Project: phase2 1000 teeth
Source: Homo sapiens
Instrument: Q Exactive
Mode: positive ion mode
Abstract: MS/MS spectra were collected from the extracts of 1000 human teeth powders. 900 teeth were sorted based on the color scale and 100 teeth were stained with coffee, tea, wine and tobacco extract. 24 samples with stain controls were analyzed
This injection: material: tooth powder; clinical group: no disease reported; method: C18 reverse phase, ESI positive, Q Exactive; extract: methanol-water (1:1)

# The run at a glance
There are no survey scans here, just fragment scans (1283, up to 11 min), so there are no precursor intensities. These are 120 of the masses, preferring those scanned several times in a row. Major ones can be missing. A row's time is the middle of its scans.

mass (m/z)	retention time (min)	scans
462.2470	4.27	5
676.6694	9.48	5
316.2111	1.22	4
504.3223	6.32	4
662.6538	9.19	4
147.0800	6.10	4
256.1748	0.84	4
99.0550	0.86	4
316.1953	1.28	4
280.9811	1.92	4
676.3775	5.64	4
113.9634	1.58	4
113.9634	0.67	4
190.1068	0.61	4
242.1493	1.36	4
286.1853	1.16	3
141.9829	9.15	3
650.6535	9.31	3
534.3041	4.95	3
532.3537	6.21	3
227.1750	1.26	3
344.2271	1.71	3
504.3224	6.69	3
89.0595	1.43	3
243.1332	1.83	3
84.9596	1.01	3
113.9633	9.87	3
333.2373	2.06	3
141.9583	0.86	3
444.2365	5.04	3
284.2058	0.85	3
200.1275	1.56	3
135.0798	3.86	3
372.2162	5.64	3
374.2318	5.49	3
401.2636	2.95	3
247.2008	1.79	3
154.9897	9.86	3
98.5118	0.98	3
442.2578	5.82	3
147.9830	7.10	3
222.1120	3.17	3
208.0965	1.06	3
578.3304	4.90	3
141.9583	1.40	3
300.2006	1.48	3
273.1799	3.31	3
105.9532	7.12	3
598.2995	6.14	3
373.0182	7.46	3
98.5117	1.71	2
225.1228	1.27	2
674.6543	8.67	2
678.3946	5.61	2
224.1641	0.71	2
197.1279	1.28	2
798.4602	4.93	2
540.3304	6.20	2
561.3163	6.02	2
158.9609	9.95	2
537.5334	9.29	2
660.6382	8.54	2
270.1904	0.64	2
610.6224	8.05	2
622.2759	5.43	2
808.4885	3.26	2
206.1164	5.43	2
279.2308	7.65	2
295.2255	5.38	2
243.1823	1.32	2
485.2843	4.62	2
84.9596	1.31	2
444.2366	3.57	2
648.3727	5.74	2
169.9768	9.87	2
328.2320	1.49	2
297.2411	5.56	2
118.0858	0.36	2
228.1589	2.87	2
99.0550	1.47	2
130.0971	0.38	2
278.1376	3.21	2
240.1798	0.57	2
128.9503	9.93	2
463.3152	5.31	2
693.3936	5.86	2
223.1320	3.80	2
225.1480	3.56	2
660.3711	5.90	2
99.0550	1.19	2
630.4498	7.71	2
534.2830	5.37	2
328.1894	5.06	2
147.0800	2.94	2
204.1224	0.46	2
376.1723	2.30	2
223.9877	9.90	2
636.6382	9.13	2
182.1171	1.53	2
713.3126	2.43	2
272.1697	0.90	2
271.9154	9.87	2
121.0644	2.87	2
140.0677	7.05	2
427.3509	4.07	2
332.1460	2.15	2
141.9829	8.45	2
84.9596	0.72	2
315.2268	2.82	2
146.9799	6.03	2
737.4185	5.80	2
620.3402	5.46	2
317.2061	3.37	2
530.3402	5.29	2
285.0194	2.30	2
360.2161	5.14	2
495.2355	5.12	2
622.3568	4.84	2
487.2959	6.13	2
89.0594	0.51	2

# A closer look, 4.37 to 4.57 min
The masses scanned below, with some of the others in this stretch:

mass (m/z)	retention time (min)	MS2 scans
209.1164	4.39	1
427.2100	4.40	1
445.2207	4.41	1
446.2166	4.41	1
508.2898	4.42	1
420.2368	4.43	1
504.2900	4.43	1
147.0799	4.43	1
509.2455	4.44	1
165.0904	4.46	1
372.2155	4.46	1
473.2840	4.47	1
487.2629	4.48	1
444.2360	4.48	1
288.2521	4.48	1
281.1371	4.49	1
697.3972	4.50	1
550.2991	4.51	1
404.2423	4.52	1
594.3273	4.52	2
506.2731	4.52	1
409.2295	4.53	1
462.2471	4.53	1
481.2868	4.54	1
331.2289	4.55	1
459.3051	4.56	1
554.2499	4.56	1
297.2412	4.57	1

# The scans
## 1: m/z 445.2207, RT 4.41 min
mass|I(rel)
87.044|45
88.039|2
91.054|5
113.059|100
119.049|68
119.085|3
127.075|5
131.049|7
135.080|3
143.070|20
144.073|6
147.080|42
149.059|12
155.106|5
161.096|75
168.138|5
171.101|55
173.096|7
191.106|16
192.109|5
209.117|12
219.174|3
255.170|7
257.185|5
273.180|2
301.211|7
Ion C25H33O7+, likely [M+H]+ of C25H32O7; structure open. Estimated probability 0.77.
Peaks: 87.044: C4H7O2+; 91.054: C7H7+; 113.059: C6H9O2+; 119.049: C8H7O+; 127.075: C7H11O2+; 131.049: C9H7O+; 143.070: C7H11O3+; 147.080: C10H11O+; 149.059: C9H9O2+; 155.106: C9H15O2+; 161.096: C11H13O+; 171.101: C9H15O3+; 173.096: C12H13O+; 191.106: C12H15O2+; 209.117: C12H17O3+

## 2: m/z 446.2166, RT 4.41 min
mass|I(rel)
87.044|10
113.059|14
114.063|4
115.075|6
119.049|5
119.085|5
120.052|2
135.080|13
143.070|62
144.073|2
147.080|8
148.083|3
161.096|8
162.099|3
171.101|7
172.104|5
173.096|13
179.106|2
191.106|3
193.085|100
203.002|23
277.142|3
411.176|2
Ion C24H32NO7+, likely [M+NH4]+ of C24H28O7; structure open. Estimated probability 0.94. Likely class: Benzene and substituted derivatives.
Peaks: 87.044: C4H7O2+; 113.059: C6H9O2+; 115.075: C6H11O2+; 119.049: C8H7O+; 119.085: C9H11+; 135.080: C9H11O+; 143.070: C7H11O3+; 147.080: C10H11O+; 161.096: C11H13O+; 171.101: C9H15O3+; 173.096: C12H13O+; 193.085: C11H13O3+
Possible structures for C24H28O7 [M+NH4]+ (probability): C=C(C)C(=O)OCC(O)COc1ccc(C(C)(C)c2ccc(OCC(=O)O)cc2)cc1 (in silico) (14%); not listed (86%)

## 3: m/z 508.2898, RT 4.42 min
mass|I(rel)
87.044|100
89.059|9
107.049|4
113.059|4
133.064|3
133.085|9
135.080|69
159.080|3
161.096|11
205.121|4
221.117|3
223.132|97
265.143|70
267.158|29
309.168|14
Ion C27H42NO8+, likely [M+NH4]+ of C27H38O8; structure open. Estimated probability 0.86.
Peaks: 87.044: C4H7O2+; 107.049: C7H7O+; 135.080: C9H11O+; 161.096: C11H13O+; 223.132: C13H19O3+; 265.143: C15H21O4+; 267.158: C15H23O4+; 309.168: C17H25O5+

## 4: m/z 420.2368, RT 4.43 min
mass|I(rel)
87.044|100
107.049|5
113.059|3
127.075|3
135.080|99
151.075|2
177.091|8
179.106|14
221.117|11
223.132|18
Composition C23H34NO6+; not identified further. Estimated probability 0.99. Likely class: Benzene and substituted derivatives.
Peaks: 87.044: C4H7O2+; 107.049: C7H7O+; 135.080: C9H11O+; 177.091: C11H13O2+; 179.106: C11H15O2+; 221.117: C13H17O3+; 223.132: C13H19O3+

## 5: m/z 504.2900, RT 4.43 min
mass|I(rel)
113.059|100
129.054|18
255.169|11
Ion C23H42N3O9+, likely [M+NH4]+ of C23H38N2O9; structure open. Estimated probability 0.99.
Peaks: 113.059: C6H9O2+; 129.054: C6H9O3+; 255.169: C13H23N2O3+

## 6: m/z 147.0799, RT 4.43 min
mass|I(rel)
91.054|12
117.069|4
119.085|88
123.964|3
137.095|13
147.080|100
Composition C10H11O+; not identified further. Estimated probability 1.00. Likely class: Benzene and substituted derivatives.
Peaks: 91.054: C7H7+ loss of C3H4O; 117.069: C9H9+ loss of CH2O; 119.085: C9H11+ loss of CO; 147.080: precursor

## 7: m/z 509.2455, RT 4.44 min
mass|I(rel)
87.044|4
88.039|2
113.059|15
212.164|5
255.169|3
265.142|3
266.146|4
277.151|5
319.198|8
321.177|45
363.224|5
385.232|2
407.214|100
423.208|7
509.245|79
Appears at about the same time as scan 5, and together they fit one molecule, C23H38N2O9, as [M+NH4]+ there and [M+Na]+ here. That would make the ion C23H38N2NaO9+.
Peaks: 113.059: C6H9O2+; 212.164: C12H22NO2+; 277.151: C13H22N2NaO3+; 319.198: C16H28N2NaO3+; 321.177: C15H26N2NaO4+; 363.224: C18H32N2NaO4+; 407.214: C19H32N2NaO6+; 423.208: C19H32N2NaO7+ loss of C4H6O2; 509.245: precursor

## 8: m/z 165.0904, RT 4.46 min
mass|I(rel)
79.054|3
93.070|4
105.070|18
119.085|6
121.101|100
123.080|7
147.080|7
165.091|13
Composition C10H13O2+; not identified further. Estimated probability 1.00.
Peaks: 105.070: C8H9+ loss of C2H4O2; 119.085: C9H11+ loss of CH2O2; 121.101: C9H13+ loss of CO2; 123.080: C8H11O+ loss of C2H2O; 147.080: C10H11O+ loss of H2O; 165.091: precursor

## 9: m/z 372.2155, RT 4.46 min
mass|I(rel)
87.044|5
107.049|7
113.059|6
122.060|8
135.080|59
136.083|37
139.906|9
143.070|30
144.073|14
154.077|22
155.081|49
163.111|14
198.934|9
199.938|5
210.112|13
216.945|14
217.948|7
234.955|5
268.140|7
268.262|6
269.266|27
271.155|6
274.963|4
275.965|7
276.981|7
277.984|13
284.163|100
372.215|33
Best ion formula, uncertain: C22H30NO4+. Estimated probability 0.83.
Peaks: 87.044: C4H7O2+; 107.049: C7H7O+; 113.059: C6H9O2+; 122.060: C7H8NO+; 135.080: C9H11O+; 143.070: C7H11O3+; 154.077: C12H10+•; 163.111: C11H15O+; 210.112: C11H16NO3+; 284.163: C18H22NO2+ loss of C4H8O2; 372.215: precursor

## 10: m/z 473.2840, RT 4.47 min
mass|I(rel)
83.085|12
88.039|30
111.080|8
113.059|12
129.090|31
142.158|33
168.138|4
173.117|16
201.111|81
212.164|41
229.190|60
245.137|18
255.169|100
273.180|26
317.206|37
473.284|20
Best ion formula, uncertain: C23H41N2O8+. Estimated probability 0.51.
Peaks: 83.085: C6H11+; 88.039: C3H6NO2+; 111.080: C7H11O+; 113.059: C6H9O2+; 129.090: C7H13O2+; 142.158: C9H20N+; 173.117: C9H17O3+; 201.111: C10H17O4+; 212.164: C12H22NO2+; 229.190: C12H25N2O2+; 245.137: C12H21O5+; 255.169: C13H23N2O3+; 273.180: C13H25N2O4+; 317.206: C15H29N2O5+; 473.284: precursor

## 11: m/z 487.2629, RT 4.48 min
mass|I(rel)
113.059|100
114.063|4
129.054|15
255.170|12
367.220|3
Appears at about the same time as scan 5, and together they fit one molecule, C23H38N2O9, as [M+NH4]+ there and [M+H]+ here. The ion is then C23H39N2O9+.
Peaks: 113.059: C6H9O2+; 129.054: C6H9O3+; 255.170: C13H23N2O3+

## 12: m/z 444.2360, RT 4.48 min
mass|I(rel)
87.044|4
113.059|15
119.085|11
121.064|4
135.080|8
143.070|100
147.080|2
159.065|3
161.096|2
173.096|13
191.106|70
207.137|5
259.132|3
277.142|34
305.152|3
Likely C=C(C)C(=O)OCC(O)COc1ccc(C(C)(C)c2ccc(OCC3CO3)cc2)cc1 (C25H30O6, [M+NH4]+). Estimated probability 0.71.
Peaks: 113.059: C6H9O2+; 119.085: C9H11+; 121.064: C8H9O+; 135.080: C9H11O+; 143.070: C7H11O3+; 173.096: C12H13O+; 191.106: C12H15O2+; 207.137: C13H19O2+; 277.142: C16H21O4+
Possible structures for C25H30O6 [M+NH4]+ (probability): C=C(C)C(=O)OCC(O)COc1ccc(C(C)(C)c2ccc(OCC3CO3)cc2)cc1 (71%); not listed (29%)

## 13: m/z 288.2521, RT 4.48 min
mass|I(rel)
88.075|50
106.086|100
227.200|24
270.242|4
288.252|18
Lauryl diethanolamide, CCCCCCCCCCCC(=O)N(CCO)CCO or a close isomer (C16H33NO3, [M+H]+). Estimated probability 0.99.
Peaks: 88.075: C4H10NO+; 106.086: C4H12NO2+; 227.200: C14H27O2+ loss of C2H7NO; 270.242: C16H32NO2+ loss of H2O; 288.252: precursor
Possible structures for C16H33NO3 [M+H]+ (probability): Lauryl diethanolamide, CCCCCCCCCCCC(=O)N(CCO)CCO (16%); not listed (84%)

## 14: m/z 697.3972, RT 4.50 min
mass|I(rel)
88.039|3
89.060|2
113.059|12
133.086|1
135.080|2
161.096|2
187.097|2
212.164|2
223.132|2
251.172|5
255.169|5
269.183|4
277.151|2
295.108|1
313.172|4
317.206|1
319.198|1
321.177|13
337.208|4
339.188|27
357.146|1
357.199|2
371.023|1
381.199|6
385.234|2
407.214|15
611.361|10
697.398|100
Best ion formula, uncertain: C32H58N4NaO11+. Estimated probability 0.53.
Peaks: 88.039: C3H6NO2+; 89.060: C4H9O2+; 113.059: C6H9O2+; 133.086: C6H13O3+; 135.080: C9H11O+; 161.096: C11H13O+; 212.164: C12H22NO2+; 223.132: C13H19O3+; 251.172: C12H24N2NaO2+; 255.169: C13H23N2O3+; 269.183: C12H26N2NaO3+; 317.206: C15H29N2O5+; 339.188: C15H28N2NaO5+; 357.199: C15H30N2NaO6+; 697.398: precursor

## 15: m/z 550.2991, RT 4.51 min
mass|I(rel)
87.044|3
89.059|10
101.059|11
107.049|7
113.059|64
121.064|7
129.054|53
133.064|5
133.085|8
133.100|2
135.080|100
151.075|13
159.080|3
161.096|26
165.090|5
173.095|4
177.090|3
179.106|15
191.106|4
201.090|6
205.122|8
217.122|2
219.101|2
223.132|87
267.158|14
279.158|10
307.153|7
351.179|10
Ion C29H44NO9+, likely [M+NH4]+ of C29H40O9; structure open. Estimated probability 0.79. Likely class: Benzene and substituted derivatives.
Peaks: 89.059: C4H9O2+; 101.059: C5H9O2+; 107.049: C7H7O+; 113.059: C6H9O2+; 121.064: C8H9O+; 129.054: C6H9O3+; 133.064: C9H9O+; 133.085: C6H13O3+; 135.080: C9H11O+; 151.075: C9H11O2+; 161.096: C11H13O+; 165.090: C10H13O2+; 179.106: C11H15O2+; 201.090: C13H13O2+; 205.122: C13H17O2+; 223.132: C13H19O3+; 267.158: C15H23O4+; 279.158: C16H23O4+; 307.153: C17H23O5+; 351.179: C19H27O6+

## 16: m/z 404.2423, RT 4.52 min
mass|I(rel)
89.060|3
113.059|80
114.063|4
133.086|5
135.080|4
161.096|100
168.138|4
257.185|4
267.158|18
Formula candidates: C23H34NO5+, score 0.85. Assuming C23H34NO5+: fragments: 267.158 C15H23O4+, 168.138 C10H18NO+, 161.096 C11H13O+, 135.080 C9H11O+, 113.059 C6H9O2+.

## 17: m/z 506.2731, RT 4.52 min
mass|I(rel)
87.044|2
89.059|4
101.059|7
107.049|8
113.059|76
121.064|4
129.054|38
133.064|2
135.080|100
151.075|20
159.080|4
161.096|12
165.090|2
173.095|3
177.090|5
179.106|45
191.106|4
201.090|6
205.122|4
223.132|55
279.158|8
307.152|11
Ion C27H40NO8+, likely [M+NH4]+ of C27H36O8; structure open. Estimated probability 0.97.
Peaks: 101.059: C5H9O2+; 107.049: C7H7O+; 113.059: C6H9O2+; 129.054: C6H9O3+; 135.080: C9H11O+; 151.075: C9H11O2+; 161.096: C11H13O+; 177.090: C11H13O2+; 179.106: C11H15O2+; 201.090: C13H13O2+; 223.132: C13H19O3+; 279.158: C16H23O4+; 307.152: C17H23O5+

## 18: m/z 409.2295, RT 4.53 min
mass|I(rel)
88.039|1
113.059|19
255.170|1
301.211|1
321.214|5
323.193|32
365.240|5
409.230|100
Ion C19H34N2NaO6+, likely [M+Na]+ of C19H34N2O6; structure open. Estimated probability 0.95. Likely class: Carboxylic acids and derivatives.
Peaks: 113.059: C6H9O2+; 255.170: C13H23N2O3+; 301.211: C15H29N2O4+; 321.214: C16H30N2NaO3+ loss of C3H4O3; 323.193: C15H28N2NaO4+ loss of C4H6O2; 365.240: C18H34N2NaO4+ loss of CO2; 409.230: precursor

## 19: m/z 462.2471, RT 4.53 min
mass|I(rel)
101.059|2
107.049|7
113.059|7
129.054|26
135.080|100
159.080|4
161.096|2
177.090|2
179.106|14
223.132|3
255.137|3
Ion C25H36NO7+, likely [M+NH4]+ of C25H32O7; structure open. Estimated probability 0.96.
Peaks: 107.049: C7H7O+; 113.059: C6H9O2+; 129.054: C6H9O3+; 135.080: C9H11O+; 179.106: C11H15O2+

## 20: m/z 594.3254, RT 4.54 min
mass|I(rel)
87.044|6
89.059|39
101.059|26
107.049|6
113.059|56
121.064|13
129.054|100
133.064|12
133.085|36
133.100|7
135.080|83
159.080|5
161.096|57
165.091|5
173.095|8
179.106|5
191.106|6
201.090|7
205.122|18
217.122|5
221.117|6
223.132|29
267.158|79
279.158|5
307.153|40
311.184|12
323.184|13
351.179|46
Ion C31H48NO10+, likely [M+NH4]+ of C31H44O10; structure open. Estimated probability 0.81. Likely class: Benzene and substituted derivatives.
Peaks: 87.044: C4H7O2+; 89.059: C4H9O2+; 101.059: C5H9O2+; 107.049: C7H7O+; 113.059: C6H9O2+; 121.064: C8H9O+; 129.054: C6H9O3+; 133.064: C9H9O+; 133.085: C6H13O3+; 133.100: C10H13+; 135.080: C9H11O+; 159.080: C11H11O+; 161.096: C11H13O+; 165.091: C10H13O2+; 173.095: C12H13O+; 179.106: C11H15O2+; 191.106: C12H15O2+; 201.090: C13H13O2+; 205.122: C13H17O2+; 217.122: C14H17O2+; 221.117: C13H17O3+; 223.132: C13H19O3+; 267.158: C15H23O4+; 279.158: C16H23O4+; 307.153: C17H23O5+; 311.184: C17H27O5+; 323.184: C18H27O5+; 351.179: C19H27O6+

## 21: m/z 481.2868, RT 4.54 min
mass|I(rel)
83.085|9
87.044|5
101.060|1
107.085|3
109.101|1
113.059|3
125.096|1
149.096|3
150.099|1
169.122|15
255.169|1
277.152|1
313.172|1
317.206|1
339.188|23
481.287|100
Low-mass fragments fit 169.122 C10H17O2+, 149.096 C10H13O+, 125.096 C8H13O+, 113.059 C6H9O2+, 107.085 C8H11+, 87.044 C4H7O2+, 83.085 C6H11+. Formula candidates: C23H42N2NaO7+, score 0.47.

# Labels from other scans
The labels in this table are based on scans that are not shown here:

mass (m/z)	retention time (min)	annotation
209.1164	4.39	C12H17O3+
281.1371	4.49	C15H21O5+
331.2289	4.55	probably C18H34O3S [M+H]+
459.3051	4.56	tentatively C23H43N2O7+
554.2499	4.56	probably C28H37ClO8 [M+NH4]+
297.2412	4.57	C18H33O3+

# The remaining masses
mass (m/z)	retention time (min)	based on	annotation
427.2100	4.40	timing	probably [M+H]+ of the molecule that gives 444.2360 (C25H30O6)
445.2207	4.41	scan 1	probably C25H32O7 [M+H]+
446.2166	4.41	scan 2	probably C24H28O7 [M+NH4]+
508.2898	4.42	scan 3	probably C27H38O8 [M+NH4]+
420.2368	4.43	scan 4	C23H34NO6+
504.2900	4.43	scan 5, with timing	probably [M+NH4]+ of the molecule that gives 487.2629 (C23H38N2O9)
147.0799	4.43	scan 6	C10H11O+
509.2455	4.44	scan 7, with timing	probably [M+Na]+ of the molecule that gives 487.2629 (C23H38N2O9)
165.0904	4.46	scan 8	C10H13O2+
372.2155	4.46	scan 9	tentatively C22H30NO4+
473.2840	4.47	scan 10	tentatively C23H41N2O8+
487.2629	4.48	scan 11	probably C23H38N2O9 [M+H]+
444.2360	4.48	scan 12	likely C=C(C)C(=O)OCC(O)COc1ccc(C(C)(C)c2ccc(OCC3CO3)cc2)cc1, C25H30O6 [M+NH4]+
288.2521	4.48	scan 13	Lauryl diethanolamide or an isomer, C16H33NO3 [M+H]+, usually a lab contaminant
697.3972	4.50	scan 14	tentatively C32H58N4NaO11+
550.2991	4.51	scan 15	probably C29H40O9 [M+NH4]+
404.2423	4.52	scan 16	not assigned
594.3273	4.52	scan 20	probably C31H44O10 [M+NH4]+
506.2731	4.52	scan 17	probably C27H36O8 [M+NH4]+
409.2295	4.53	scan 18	probably C19H34N2O6 [M+Na]+
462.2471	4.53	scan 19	probably C25H32O7 [M+NH4]+
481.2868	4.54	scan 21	not assigned

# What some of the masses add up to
- At 4.48 min, 3 masses probably come from one molecule, C23H38N2O9: 487.2629 [M+H]+, 509.2455 [M+Na]+ and 504.2900 [M+NH4]+.
- At 4.48 min, 2 masses probably come from one molecule, likely C=C(C)C(=O)OCC(O)COc1ccc(C(C)(C)c2ccc(OCC3CO3)cc2)cc1 (C25H30O6): 444.2360 [M+NH4]+ and 427.2100 [M+H]+.